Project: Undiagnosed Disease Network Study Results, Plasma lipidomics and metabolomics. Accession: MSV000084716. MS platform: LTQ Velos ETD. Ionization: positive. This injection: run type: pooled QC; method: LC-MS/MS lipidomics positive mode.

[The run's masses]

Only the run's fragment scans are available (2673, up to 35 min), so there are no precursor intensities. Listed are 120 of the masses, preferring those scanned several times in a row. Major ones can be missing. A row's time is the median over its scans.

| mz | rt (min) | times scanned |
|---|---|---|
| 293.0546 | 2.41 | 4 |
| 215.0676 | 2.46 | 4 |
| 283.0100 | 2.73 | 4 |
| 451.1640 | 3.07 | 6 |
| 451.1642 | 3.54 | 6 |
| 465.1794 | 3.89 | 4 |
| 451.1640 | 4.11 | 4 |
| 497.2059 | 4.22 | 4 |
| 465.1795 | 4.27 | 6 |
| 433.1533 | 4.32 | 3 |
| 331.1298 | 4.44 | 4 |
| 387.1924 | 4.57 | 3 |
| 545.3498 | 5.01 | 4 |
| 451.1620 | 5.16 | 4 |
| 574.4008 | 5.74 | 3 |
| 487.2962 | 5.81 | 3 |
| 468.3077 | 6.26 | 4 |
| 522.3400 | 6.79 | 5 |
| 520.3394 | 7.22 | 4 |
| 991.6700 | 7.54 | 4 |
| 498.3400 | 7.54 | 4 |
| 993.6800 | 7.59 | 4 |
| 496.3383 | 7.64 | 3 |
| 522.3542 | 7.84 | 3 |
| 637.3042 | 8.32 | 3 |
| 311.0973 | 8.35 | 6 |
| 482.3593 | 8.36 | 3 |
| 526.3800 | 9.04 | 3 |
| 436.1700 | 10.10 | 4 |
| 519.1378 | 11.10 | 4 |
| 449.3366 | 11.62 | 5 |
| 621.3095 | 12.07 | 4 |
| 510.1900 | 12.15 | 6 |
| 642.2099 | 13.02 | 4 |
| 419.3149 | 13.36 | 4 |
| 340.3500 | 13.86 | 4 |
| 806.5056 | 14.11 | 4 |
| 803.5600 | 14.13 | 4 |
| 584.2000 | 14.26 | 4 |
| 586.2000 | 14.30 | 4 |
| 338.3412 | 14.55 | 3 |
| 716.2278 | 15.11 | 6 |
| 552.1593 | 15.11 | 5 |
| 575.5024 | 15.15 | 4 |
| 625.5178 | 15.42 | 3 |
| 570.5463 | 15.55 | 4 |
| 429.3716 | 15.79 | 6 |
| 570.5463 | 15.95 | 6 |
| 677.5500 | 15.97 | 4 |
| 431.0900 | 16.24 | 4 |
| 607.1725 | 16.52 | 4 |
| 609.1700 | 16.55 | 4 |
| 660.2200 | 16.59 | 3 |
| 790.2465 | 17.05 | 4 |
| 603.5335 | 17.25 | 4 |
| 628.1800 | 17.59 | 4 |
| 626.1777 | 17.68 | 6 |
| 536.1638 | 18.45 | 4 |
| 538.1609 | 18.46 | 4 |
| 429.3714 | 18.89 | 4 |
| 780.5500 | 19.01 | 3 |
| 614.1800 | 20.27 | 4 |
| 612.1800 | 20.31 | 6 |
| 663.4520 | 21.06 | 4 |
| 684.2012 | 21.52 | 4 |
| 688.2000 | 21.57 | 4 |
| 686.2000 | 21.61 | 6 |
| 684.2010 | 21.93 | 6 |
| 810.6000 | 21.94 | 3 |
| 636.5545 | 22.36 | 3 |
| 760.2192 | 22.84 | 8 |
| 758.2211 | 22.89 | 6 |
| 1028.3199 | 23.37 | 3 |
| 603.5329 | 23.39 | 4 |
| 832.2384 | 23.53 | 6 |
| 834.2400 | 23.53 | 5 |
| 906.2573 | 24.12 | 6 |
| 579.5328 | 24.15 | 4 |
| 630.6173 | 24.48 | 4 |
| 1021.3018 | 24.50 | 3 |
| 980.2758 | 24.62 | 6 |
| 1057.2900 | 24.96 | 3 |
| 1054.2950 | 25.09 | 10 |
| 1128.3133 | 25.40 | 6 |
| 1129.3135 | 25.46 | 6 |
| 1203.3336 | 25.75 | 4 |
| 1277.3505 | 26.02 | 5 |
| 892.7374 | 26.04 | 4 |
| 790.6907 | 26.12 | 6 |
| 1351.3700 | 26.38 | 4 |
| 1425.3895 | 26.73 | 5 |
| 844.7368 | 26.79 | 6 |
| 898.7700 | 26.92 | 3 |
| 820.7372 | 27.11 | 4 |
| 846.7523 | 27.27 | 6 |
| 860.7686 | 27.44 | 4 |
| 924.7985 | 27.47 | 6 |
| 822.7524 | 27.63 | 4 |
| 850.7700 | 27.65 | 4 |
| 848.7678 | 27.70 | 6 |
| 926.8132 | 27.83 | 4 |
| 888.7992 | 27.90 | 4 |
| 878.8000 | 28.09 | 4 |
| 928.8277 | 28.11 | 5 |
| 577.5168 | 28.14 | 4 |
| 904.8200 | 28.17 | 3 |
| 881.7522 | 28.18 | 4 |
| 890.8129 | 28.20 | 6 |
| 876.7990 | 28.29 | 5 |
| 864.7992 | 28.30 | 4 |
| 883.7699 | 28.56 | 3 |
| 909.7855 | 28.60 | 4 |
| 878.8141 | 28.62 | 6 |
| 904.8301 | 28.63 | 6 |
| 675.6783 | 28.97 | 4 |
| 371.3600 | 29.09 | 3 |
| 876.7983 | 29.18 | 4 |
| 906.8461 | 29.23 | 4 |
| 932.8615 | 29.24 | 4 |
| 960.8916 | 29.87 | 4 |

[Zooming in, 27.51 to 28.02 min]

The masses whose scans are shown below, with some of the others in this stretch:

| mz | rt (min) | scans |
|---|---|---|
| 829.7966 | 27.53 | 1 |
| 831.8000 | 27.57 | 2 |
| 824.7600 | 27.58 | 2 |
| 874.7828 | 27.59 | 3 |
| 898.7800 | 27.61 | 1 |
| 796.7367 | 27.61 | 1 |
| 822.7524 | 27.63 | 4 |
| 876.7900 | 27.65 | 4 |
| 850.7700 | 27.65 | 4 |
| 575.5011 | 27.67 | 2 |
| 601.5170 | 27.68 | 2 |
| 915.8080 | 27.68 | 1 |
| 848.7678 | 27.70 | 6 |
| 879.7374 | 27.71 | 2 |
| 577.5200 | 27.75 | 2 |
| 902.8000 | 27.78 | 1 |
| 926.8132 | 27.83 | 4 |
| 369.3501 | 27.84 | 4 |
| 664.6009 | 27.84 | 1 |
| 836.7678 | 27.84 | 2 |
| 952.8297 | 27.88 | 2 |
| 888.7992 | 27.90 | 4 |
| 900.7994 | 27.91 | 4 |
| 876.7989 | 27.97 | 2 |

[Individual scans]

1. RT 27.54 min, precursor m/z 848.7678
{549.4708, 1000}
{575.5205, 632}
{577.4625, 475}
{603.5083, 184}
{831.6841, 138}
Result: Tentative composition C53H102NO6+. A better scan would help confirm this.

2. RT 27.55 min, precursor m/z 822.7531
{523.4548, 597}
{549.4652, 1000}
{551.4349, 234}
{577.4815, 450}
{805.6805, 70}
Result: Tentative composition C51H100NO6+. A better scan would help confirm this. Some main peaks are unassigned, so the spectrum may be mixed.

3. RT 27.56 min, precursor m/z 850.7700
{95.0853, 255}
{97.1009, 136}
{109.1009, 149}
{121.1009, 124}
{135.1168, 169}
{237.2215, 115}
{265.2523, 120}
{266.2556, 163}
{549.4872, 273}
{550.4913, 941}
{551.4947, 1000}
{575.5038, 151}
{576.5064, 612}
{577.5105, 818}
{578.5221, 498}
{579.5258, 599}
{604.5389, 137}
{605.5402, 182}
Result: Fragments with one fitting formula: 135.1168 C10H15+, 121.1009 C9H13+, 109.1009 C8H13+, 97.1009 C7H13+, 95.0853 C7H11+.

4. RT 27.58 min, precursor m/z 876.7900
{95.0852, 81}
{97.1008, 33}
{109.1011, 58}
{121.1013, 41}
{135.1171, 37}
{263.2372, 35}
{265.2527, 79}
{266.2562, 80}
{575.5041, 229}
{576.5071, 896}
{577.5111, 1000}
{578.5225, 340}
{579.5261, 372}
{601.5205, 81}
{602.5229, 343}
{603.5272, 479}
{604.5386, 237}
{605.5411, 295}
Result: Tentative composition C55H104NO6+. What was isolated is the M+2 isotope of that ion.

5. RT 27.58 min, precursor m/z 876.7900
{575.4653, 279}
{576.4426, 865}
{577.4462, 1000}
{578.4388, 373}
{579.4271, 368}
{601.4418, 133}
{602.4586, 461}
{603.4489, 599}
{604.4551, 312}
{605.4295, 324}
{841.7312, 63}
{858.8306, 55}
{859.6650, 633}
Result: Tentative composition C55H104NO6+. What was isolated is the M+2 isotope of that ion.

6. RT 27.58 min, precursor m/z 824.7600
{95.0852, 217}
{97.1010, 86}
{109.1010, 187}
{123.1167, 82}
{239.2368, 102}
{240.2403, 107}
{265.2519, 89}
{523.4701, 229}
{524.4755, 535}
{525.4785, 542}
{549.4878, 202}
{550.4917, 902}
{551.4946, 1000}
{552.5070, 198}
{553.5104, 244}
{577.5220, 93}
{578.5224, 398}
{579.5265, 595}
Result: Tentative composition C51H100NO6+. What was isolated is the M+2 isotope of that ion.

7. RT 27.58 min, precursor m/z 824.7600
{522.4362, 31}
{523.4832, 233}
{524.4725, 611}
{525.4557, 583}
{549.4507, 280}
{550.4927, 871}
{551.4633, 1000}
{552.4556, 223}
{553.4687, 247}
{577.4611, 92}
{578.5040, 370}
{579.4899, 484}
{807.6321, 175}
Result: Tentative composition C51H100NO6+. What was isolated is the M+2 isotope of that ion.

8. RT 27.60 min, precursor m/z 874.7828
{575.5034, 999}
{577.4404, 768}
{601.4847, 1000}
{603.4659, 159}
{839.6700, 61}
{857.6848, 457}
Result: Tentative composition C55H104NO6+. Some main peaks are unassigned, so the spectrum may be mixed.

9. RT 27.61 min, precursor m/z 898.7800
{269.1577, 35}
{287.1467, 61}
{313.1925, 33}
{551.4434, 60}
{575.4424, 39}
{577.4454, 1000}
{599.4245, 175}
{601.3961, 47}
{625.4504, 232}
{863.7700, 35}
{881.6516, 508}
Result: Tentative composition C57H104NO6+.

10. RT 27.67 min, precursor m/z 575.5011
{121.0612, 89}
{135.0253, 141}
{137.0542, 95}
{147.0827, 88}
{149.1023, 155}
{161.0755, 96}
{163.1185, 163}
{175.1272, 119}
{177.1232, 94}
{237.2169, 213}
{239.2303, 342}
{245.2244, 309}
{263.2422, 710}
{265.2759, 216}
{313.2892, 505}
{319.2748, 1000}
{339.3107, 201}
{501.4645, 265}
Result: The ion is C37H67O4+. A better scan would help confirm this. Some main peaks are unassigned, so the spectrum may be mixed.

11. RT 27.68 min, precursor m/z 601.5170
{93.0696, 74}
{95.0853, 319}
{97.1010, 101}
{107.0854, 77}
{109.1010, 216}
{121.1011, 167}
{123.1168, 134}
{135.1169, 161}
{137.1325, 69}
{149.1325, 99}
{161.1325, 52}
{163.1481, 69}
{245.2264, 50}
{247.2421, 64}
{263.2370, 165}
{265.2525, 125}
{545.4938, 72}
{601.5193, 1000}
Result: Tentative composition C39H69O4+.

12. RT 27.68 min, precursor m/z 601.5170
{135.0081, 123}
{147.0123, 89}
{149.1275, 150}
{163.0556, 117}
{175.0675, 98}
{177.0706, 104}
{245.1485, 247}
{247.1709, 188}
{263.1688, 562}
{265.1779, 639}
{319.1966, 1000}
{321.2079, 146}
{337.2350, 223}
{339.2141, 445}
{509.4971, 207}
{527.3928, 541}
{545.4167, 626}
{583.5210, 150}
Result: Tentative composition C39H69O4+. A better scan would help confirm this. Some main peaks are unassigned, so the spectrum may be mixed.

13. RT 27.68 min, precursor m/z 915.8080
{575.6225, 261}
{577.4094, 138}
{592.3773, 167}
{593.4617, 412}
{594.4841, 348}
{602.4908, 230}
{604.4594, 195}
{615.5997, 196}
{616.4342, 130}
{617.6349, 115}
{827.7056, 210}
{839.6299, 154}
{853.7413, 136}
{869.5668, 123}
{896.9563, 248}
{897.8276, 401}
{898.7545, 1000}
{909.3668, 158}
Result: The ion is C57H107N2O6+. Another ion of the same compound would help confirm this.

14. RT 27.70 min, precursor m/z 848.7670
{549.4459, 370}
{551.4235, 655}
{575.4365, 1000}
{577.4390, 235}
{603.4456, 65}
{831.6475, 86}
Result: The ion is C53H102NO6+. A better scan would help confirm this. Some main peaks are unassigned, so the spectrum may be mixed.

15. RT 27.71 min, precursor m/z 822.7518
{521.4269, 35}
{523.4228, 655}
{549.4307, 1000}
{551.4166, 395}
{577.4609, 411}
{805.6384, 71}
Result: Tentative composition C51H100NO6+. A better scan would help confirm this. Some main peaks are unassigned, so the spectrum may be mixed.

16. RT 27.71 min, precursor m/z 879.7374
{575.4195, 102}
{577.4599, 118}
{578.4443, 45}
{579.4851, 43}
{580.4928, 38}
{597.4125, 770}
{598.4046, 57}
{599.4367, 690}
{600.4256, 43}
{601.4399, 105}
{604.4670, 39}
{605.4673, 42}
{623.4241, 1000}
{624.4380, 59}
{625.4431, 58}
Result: The ion is C55H100NaO6+. A better scan would help confirm this.

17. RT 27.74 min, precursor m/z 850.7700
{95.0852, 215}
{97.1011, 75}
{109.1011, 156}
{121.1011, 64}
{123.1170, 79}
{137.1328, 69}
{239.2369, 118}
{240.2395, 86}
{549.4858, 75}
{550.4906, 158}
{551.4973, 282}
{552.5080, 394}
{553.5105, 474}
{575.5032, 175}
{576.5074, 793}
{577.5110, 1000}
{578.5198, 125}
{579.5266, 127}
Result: Fragments with one fitting formula: 137.1328 C10H17+, 123.1170 C9H15+, 109.1011 C8H13+, 97.1011 C7H13+, 95.0852 C7H11+.

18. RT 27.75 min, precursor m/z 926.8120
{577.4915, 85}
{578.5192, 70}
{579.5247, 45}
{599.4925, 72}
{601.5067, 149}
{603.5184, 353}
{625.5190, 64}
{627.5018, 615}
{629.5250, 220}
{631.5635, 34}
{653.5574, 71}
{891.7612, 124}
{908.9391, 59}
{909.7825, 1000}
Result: Tentative composition C59H108NO6+. A better scan would help confirm this.

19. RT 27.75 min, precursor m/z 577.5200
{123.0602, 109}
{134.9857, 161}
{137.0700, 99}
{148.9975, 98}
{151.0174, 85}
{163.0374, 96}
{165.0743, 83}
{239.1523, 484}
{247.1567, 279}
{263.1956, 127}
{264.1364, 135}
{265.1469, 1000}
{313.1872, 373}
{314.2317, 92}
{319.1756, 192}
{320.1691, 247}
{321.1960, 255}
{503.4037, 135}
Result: The ion is C37H69O4+. A better scan would help confirm this. Some main peaks are unassigned, so the spectrum may be mixed.

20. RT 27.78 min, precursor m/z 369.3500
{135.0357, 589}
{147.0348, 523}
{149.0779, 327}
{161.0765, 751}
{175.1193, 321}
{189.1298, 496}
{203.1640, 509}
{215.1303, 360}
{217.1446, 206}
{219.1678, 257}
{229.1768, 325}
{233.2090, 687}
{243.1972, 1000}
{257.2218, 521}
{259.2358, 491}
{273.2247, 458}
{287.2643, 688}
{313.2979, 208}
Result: Tentative composition C27H45+. A better scan would help confirm this. Some main peaks are unassigned, so the spectrum may be mixed.

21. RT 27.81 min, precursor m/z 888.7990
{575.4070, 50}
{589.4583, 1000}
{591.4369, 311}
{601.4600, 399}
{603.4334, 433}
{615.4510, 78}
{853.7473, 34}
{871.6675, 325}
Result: The ion is C56H106NO6+. A better scan would help confirm this. Some main peaks are unassigned, so the spectrum may be mixed.

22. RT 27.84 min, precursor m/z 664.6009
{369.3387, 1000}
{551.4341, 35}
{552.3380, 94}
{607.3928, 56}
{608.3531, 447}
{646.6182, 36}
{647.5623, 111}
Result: Tentative composition C45H78NO2+. A better scan would help confirm this.

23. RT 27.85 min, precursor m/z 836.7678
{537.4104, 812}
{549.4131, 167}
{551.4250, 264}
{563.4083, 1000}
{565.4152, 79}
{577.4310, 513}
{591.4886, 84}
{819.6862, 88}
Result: The ion is C52H102NO6+. A better scan would help confirm this. Some main peaks are unassigned, so the spectrum may be mixed.

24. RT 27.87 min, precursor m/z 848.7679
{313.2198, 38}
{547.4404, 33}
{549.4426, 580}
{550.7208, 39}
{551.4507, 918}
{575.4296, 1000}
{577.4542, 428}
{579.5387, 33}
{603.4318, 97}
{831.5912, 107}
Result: Tentative composition C53H102NO6+. A better scan would help confirm this. Some main peaks are unassigned, so the spectrum may be mixed.

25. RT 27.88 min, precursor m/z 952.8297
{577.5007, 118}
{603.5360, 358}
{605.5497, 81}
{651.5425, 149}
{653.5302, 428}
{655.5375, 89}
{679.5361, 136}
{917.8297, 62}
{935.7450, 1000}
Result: The ion is C61H110NO6+. A better scan would help confirm this. Some main peaks are unassigned, so the spectrum may be mixed.

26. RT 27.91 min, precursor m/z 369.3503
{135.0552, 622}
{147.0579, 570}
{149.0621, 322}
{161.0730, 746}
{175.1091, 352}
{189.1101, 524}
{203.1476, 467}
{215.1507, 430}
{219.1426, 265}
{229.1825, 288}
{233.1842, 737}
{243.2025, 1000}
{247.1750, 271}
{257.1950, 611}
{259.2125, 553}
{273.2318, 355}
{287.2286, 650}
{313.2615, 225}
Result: The ion is C27H45+. A better scan would help confirm this. Some main peaks are unassigned, so the spectrum may be mixed.

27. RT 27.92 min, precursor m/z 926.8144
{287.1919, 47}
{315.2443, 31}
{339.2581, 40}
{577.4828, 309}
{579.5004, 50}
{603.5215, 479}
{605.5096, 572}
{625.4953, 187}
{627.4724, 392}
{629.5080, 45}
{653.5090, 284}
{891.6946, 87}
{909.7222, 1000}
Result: Tentative composition C59H108NO6+. Some main peaks are unassigned, so the spectrum may be mixed.

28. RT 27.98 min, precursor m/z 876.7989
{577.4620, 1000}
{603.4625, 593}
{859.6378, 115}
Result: The ion is C55H106NO6+. A better scan would help confirm this. Some main peaks are unassigned, so the spectrum may be mixed.

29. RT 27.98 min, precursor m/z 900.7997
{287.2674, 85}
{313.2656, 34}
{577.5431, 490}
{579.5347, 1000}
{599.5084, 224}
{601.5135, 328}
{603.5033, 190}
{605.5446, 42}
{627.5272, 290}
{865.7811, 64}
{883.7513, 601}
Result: The ion is C57H106NO6+.

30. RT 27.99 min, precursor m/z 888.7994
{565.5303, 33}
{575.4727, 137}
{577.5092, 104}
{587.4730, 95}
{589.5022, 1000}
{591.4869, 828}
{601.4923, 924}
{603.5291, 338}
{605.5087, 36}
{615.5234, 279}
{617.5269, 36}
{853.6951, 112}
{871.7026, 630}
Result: Tentative composition C56H106NO6+.

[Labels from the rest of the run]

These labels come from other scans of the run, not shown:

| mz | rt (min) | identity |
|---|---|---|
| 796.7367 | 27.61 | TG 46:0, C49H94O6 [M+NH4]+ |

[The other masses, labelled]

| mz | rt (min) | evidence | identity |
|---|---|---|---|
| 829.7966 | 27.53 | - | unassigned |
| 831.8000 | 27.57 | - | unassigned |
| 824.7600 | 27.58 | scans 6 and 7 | perhaps an isotope peak of C51H100NO6+ |
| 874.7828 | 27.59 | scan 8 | tentatively C55H104NO6+ (the spectrum may be mixed) |
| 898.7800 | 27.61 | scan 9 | tentatively C57H104NO6+ |
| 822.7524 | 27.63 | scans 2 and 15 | tentatively C51H100NO6+ (the spectrum may be mixed) |
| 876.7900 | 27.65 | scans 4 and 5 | perhaps an isotope peak of C55H104NO6+ |
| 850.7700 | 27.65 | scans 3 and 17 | unassigned |
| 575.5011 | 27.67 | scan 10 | probably C37H67O4+ (the spectrum may be mixed) |
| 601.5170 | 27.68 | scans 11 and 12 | tentatively C39H69O4+ |
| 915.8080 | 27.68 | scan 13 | probably C57H107N2O6+ |
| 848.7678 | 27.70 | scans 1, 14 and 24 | tentatively C53H102NO6+ |
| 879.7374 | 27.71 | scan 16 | probably C55H100NaO6+ |
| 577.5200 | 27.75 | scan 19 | probably C37H69O4+ (the spectrum may be mixed) |
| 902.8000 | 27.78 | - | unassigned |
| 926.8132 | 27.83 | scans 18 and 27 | tentatively C59H108NO6+ |
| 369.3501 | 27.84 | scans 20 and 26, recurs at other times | tentatively C27H45+ (the spectrum may be mixed) (perhaps background, or a peak's tail) |
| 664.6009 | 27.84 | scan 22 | tentatively C45H78NO2+ |
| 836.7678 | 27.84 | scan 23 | probably C52H102NO6+ (the spectrum may be mixed) |
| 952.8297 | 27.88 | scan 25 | probably C61H110NO6+ (the spectrum may be mixed) |
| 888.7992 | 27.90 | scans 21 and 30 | probably C56H106NO6+ (the spectrum may be mixed) |
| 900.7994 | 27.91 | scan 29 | probably C57H106NO6+ |
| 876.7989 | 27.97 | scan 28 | probably C55H106NO6+ (the spectrum may be mixed) |